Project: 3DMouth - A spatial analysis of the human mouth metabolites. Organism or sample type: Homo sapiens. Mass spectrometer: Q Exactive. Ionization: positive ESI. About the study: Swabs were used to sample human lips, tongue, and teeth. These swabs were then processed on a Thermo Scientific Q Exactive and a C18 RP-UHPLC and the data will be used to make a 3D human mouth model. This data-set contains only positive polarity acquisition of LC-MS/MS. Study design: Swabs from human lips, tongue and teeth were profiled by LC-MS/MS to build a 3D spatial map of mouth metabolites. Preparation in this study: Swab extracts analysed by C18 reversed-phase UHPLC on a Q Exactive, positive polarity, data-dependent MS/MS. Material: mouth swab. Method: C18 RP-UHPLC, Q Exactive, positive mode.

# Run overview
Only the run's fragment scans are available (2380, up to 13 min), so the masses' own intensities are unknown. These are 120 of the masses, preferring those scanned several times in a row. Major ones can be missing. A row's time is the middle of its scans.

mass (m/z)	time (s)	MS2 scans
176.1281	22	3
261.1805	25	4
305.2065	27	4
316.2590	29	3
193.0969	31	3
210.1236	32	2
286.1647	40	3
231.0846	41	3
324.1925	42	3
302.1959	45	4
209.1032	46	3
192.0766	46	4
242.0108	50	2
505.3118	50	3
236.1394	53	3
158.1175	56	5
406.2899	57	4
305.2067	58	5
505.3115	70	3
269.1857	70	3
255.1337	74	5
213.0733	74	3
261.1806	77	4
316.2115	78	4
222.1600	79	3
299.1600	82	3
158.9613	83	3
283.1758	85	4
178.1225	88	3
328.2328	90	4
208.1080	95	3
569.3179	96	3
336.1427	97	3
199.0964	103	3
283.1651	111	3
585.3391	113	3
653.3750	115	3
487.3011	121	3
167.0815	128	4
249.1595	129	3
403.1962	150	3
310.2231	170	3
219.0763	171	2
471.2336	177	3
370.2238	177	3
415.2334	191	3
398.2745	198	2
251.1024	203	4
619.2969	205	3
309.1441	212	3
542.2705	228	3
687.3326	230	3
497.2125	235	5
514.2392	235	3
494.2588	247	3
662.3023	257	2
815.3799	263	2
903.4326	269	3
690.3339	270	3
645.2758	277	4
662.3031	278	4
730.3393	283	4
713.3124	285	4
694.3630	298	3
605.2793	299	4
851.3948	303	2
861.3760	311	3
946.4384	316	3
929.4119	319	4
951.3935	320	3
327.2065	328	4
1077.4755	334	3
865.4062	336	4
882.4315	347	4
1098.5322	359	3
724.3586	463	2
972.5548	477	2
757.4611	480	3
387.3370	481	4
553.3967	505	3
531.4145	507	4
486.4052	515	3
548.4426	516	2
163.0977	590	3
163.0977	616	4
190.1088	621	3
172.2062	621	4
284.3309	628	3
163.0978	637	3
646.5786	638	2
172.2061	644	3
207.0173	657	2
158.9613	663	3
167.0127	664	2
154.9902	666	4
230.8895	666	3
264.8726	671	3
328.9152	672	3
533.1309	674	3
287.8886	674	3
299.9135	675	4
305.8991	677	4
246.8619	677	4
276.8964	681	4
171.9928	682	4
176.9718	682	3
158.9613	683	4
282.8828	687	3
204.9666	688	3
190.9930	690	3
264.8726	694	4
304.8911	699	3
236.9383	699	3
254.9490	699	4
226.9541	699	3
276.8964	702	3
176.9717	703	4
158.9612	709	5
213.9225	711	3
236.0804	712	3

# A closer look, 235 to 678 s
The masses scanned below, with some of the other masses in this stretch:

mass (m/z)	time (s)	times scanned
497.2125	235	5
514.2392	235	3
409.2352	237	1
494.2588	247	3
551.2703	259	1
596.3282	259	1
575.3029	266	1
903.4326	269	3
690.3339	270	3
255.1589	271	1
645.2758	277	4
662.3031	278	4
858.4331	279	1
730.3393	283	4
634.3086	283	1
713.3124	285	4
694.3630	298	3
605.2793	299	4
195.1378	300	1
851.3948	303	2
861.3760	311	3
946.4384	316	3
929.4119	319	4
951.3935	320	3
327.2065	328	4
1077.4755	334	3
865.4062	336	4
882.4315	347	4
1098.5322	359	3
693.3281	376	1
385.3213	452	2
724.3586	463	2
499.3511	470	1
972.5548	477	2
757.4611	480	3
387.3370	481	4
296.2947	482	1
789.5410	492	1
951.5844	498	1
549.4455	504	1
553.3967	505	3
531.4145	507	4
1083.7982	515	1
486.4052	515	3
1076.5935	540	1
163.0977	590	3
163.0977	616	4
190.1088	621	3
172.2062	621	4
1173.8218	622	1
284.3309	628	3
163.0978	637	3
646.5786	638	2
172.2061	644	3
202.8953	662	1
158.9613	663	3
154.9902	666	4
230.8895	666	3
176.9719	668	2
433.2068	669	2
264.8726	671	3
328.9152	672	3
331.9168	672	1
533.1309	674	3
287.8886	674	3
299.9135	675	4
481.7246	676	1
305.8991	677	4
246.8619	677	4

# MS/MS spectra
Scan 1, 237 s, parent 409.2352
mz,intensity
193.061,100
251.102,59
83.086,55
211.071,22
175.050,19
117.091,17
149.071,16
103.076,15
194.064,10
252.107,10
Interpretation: Tentative composition C21H33N2O6+. Confidence 0.52.
Peaks: 251.102 = C12H15N2O4+ (loss of C9H18O2); 211.071 = C9H11N2O4+ (loss of C12H22O2); 193.061 = C9H9N2O3+; 175.050 = C9H7N2O2+; 149.071 = C8H9N2O+; 117.091 = C6H13O2+; 103.076 = C5H11O2+; 83.086 = C6H11+

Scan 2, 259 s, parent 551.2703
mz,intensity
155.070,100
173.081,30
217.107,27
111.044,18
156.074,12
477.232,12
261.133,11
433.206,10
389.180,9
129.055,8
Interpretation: Ion formula C25H43O13+; adduct and structure open. Another ion of the same compound would help confirm this. Confidence 0.93.
Peaks: 477.232 = C22H37O11+ (loss of C3H6O2); 433.206 = C20H33O10+ (loss of C5H10O3); 389.180 = C18H29O9+ (loss of C7H14O4); 261.133 = C12H21O6+; 217.107 = C10H17O5+; 129.055 = C6H9O3+; 111.044 = C6H7O2+

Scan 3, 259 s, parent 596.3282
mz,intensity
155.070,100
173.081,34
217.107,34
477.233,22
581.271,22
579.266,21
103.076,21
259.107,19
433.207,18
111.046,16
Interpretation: Fragments with one fitting formula: 111.046 C6H7O2+. No confident formula. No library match.

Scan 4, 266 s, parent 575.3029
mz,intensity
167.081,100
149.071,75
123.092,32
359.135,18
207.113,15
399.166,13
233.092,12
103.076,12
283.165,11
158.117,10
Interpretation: Likely formula C29H42N4O8 ([M+H]+, ion C29H43N4O8+). Confidence 0.90.
Peaks: 399.166 = C20H23N4O5+ (loss of C9H20O3); 359.135 = C17H19N4O5+; 283.165 = C14H23N2O4+; 233.092 = C12H13N2O3+; 207.113 = C11H15N2O2+; 167.081 = C8H11N2O2+; 158.117 = C8H16NO2+; 149.071 = C8H9N2O+; 123.092 = C7H11N2+; 103.076 = C5H11O2+

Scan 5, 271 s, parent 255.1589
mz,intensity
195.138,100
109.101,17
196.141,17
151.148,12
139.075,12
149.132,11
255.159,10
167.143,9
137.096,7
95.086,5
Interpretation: Ion formula C14H23O4+; adduct and structure open. Confidence 0.99.
Peaks: 255.159 = precursor; 195.138 = C12H19O2+ (loss of C2H4O2); 167.143 = C11H19O+ (loss of C3H4O3); 151.148 = C11H19+ (loss of C3H4O4); 149.132 = C11H17+ (loss of C3H6O4); 139.075 = C8H11O2+ (loss of C6H12O2); 137.096 = C9H13O+ (loss of C5H10O3); 109.101 = C8H13+ (loss of C6H10O4); 95.086 = C7H11+ (loss of C7H12O4)

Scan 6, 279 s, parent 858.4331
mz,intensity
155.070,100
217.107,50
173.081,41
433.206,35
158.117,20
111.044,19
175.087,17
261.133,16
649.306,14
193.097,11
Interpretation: Tentative composition C38H68NO20+. Confidence 0.67.
Peaks: 649.306 = C30H49O15+; 261.133 = C12H21O6+; 217.107 = C10H17O5+; 158.117 = C8H16NO2+; 111.044 = C6H7O2+

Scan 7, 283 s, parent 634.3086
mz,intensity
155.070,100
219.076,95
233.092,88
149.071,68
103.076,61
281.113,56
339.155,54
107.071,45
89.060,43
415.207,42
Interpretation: Fragments with one fitting formula: 107.071 C4H11O3+, 89.060 C4H9O2+. No confident formula. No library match.

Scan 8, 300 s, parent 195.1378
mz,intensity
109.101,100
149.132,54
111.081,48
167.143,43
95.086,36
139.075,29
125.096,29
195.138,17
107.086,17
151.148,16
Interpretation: Likely formula C12H18O2 ([M+H]+, ion C12H19O2+). Confidence 0.87.
Peaks: 195.138 = precursor; 167.143 = C11H19O+ (loss of CO); 151.148 = C11H19+ (loss of CO2); 149.132 = C11H17+ (loss of CH2O2); 139.075 = C8H11O2+ (loss of C4H8); 125.096 = C8H13O+ (loss of C4H6O); 111.081 = C7H11O+ (loss of C5H8O); 109.101 = C8H13+ (loss of C4H6O2); 107.086 = C8H11+ (loss of C4H8O2); 95.086 = C7H11+ (loss of C5H8O2)

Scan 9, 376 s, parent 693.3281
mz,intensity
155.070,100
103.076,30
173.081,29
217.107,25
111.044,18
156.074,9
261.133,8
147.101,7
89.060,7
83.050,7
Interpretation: Likely formula C32H52O16 ([M+H]+, ion C32H53O16+). Confidence 0.75.
Peaks: 261.133 = C12H21O6+; 217.107 = C10H17O5+; 147.101 = C7H15O3+; 111.044 = C6H7O2+; 103.076 = C5H11O2+; 89.060 = C4H9O2+; 83.050 = C5H7O+

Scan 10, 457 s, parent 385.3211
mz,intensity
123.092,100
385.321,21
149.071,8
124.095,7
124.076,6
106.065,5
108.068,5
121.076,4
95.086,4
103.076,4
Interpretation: Likely formula C25H40N2O ([M+H]+, ion C25H41N2O+). Confidence 0.96.
Peaks: 385.321 = precursor; 149.071 = C8H9N2O+; 124.076 = C7H10NO+; 123.092 = C7H11N2+; 121.076 = C7H9N2+; 106.065 = C7H8N+

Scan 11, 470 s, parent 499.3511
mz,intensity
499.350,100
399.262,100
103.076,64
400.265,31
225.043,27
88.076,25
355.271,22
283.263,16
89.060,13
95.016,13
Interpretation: Tentative composition C28H48N2NaO4+. Another ion of the same compound would help confirm this. Confidence 0.61.
Peaks: 499.350 = precursor; 399.262 = C22H36N2NaO3+ (loss of C6H12O); 355.271 = C21H36N2NaO+ (loss of C7H12O3); 283.263 = C18H35O2+; 103.076 = C5H11O2+; 88.076 = C4H10NO+

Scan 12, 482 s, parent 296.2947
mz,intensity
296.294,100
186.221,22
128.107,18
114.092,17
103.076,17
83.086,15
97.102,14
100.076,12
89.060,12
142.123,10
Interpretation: Likely formula C19H37NO ([M+H]+, ion C19H38NO+). Confidence 0.83.
Peaks: 296.294 = precursor; 186.221 = C12H28N+ (loss of C7H10O); 142.123 = C8H16NO+ (loss of C11H22); 128.107 = C7H14NO+ (loss of C12H24); 114.092 = C6H12NO+ (loss of C13H26); 100.076 = C5H10NO+ (loss of C14H28); 97.102 = C7H13+ (loss of C12H25NO); 83.086 = C6H11+

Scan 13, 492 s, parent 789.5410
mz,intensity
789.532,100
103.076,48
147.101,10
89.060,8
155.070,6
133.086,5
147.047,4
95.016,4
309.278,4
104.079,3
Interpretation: Tentative composition C40H78NaO13+. Another ion of the same compound would help confirm this. Confidence 0.67.
Peaks: 789.532 = precursor; 147.101 = C7H15O3+; 133.086 = C6H13O3+; 103.076 = C5H11O2+; 89.060 = C4H9O2+

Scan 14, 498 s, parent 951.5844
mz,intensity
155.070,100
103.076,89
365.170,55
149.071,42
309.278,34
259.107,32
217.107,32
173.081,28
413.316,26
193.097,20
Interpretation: No confident formula. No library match.

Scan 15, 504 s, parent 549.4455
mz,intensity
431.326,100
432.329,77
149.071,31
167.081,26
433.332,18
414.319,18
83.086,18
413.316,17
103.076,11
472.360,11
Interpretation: Tentative composition C29H61N2O7+. Another ion of the same compound would help confirm this. Confidence 0.73.
Peaks: 472.360 = C26H50NO6+; 432.329 = C23H46NO6+ (loss of C6H15NO); 167.081 = C8H11N2O2+; 149.071 = C8H9N2O+; 103.076 = C5H11O2+; 83.086 = C6H11+

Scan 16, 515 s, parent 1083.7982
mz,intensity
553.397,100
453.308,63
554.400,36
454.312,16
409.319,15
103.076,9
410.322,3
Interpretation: Ion formula C64H108N4NaO8+; adduct and structure open. Another ion of the same compound would help confirm this. Much of the strong signal is not assigned to this ion.

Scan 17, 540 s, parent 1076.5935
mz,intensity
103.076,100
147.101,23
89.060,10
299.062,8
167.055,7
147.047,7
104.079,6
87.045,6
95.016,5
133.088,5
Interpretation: Fragments with one fitting formula: 89.060 C4H9O2+, 87.045 C4H7O2+. No confident formula. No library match.

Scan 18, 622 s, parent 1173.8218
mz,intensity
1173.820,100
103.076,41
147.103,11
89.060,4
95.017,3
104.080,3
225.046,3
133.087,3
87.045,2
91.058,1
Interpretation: Fragments with one fitting formula: 89.060 C4H9O2+, 87.045 C4H7O2+. No confident formula. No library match.

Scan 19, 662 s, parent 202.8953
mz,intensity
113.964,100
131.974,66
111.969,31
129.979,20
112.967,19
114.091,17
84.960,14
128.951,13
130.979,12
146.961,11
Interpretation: Likely inorganic or metal-containing ion. Confidence 0.80.

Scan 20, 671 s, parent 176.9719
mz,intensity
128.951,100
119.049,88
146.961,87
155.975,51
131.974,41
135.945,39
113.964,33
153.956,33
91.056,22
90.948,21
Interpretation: Likely inorganic or metal-containing ion. Confidence 0.80.

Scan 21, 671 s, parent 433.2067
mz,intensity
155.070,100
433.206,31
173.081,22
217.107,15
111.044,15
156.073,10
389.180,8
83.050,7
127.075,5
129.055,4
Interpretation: Tentatively 1,4,7,14,17,20-hexaoxacyclohexacosane-8,13,21,26-tetrone, O=C1CCCCC(=O)OCCOCCOC(=O)CCCCC(=O)OCCOCCO1 (C20H32O10, [M+H]+). Confidence 0.67.
Possible structures for C20H32O10 [M+H]+ (probability): 1,4,7,14,17,20-hexaoxacyclohexacosane-8,13,21,26-tetrone, O=C1CCCCC(=O)OCCOCCOC(=O)CCCCC(=O)OCCOCCO1 (67%); something else (33%)
Peaks: 433.206 = precursor; 389.180 = C18H29O9+ (loss of C2H4O); 217.107 = C10H17O5+; 129.055 = C6H9O3+; 127.075 = C7H11O2+; 111.044 = C6H7O2+; 83.050 = C5H7O+

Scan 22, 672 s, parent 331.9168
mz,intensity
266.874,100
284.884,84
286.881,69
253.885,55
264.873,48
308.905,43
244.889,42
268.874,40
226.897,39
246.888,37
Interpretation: Likely inorganic or metal-containing ion. Confidence 0.80.

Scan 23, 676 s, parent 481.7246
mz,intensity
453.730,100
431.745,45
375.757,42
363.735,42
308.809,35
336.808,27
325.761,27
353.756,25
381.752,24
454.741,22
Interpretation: Likely inorganic or metal-containing ion. Confidence 0.80.

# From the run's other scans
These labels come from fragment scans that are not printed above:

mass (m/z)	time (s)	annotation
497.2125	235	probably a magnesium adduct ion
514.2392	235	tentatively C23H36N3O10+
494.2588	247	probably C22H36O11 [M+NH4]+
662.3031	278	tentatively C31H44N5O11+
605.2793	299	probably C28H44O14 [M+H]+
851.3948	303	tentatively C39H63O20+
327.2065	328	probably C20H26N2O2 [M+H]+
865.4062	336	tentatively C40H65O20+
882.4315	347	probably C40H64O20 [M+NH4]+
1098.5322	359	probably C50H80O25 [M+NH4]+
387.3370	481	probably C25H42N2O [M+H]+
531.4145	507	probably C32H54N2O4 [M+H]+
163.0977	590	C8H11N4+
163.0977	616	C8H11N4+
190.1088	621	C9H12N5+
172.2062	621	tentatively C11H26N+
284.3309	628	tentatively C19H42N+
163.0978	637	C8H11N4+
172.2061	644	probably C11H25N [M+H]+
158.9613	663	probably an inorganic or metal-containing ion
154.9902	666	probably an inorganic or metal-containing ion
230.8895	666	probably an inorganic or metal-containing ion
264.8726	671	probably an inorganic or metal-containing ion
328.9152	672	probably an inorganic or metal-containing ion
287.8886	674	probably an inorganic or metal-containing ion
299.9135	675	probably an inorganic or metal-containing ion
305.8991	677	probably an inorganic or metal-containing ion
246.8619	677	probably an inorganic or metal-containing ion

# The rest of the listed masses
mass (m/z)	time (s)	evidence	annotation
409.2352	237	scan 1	tentatively C21H33N2O6+
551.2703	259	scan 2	probably C25H43O13+
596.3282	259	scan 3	not assigned
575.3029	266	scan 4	probably C29H42N4O8 [M+H]+
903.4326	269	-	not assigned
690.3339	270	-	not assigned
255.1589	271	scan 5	C14H23O4+
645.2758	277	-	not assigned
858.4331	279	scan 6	tentatively C38H68NO20+
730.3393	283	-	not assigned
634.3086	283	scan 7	not assigned
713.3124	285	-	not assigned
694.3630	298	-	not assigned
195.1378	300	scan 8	probably C12H18O2 [M+H]+
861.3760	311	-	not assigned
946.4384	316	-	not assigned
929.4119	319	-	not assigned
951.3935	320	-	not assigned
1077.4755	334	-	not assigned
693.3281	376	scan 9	probably C32H52O16 [M+H]+
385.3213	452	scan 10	probably C25H40N2O [M+H]+
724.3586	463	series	likely a PEG-type polymer or detergent, one of a series 44.026 Da apart in neutral mass
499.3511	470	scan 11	tentatively C28H48N2NaO4+
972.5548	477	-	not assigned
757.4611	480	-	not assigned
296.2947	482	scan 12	probably C19H37NO [M+H]+
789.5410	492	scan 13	tentatively C40H78NaO13+
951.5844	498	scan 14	not assigned
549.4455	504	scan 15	tentatively C29H61N2O7+
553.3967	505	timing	probably [M+Na]+ of the molecule that gives 531.4145 (C32H54N2O4)
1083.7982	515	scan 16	probably C64H108N4NaO8+ (the spectrum may be mixed)
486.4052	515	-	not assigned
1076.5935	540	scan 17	not assigned
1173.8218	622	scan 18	not assigned
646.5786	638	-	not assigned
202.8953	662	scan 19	probably an inorganic or metal-containing ion
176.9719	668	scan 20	probably an inorganic or metal-containing ion
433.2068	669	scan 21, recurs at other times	tentatively 1,4,7,14,17,20-hexaoxacyclohexacosane-8,13,21,26-tetrone, C20H32O10 [M+H]+, usually a lab contaminant (perhaps background, or a peak's tail)
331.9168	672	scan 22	probably an inorganic or metal-containing ion
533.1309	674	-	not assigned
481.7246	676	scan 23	probably an inorganic or metal-containing ion

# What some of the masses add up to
- At 507 s, 2 masses probably come from one molecule, C32H54N2O4: 531.4145 [M+H]+ and 553.3967 [M+Na]+.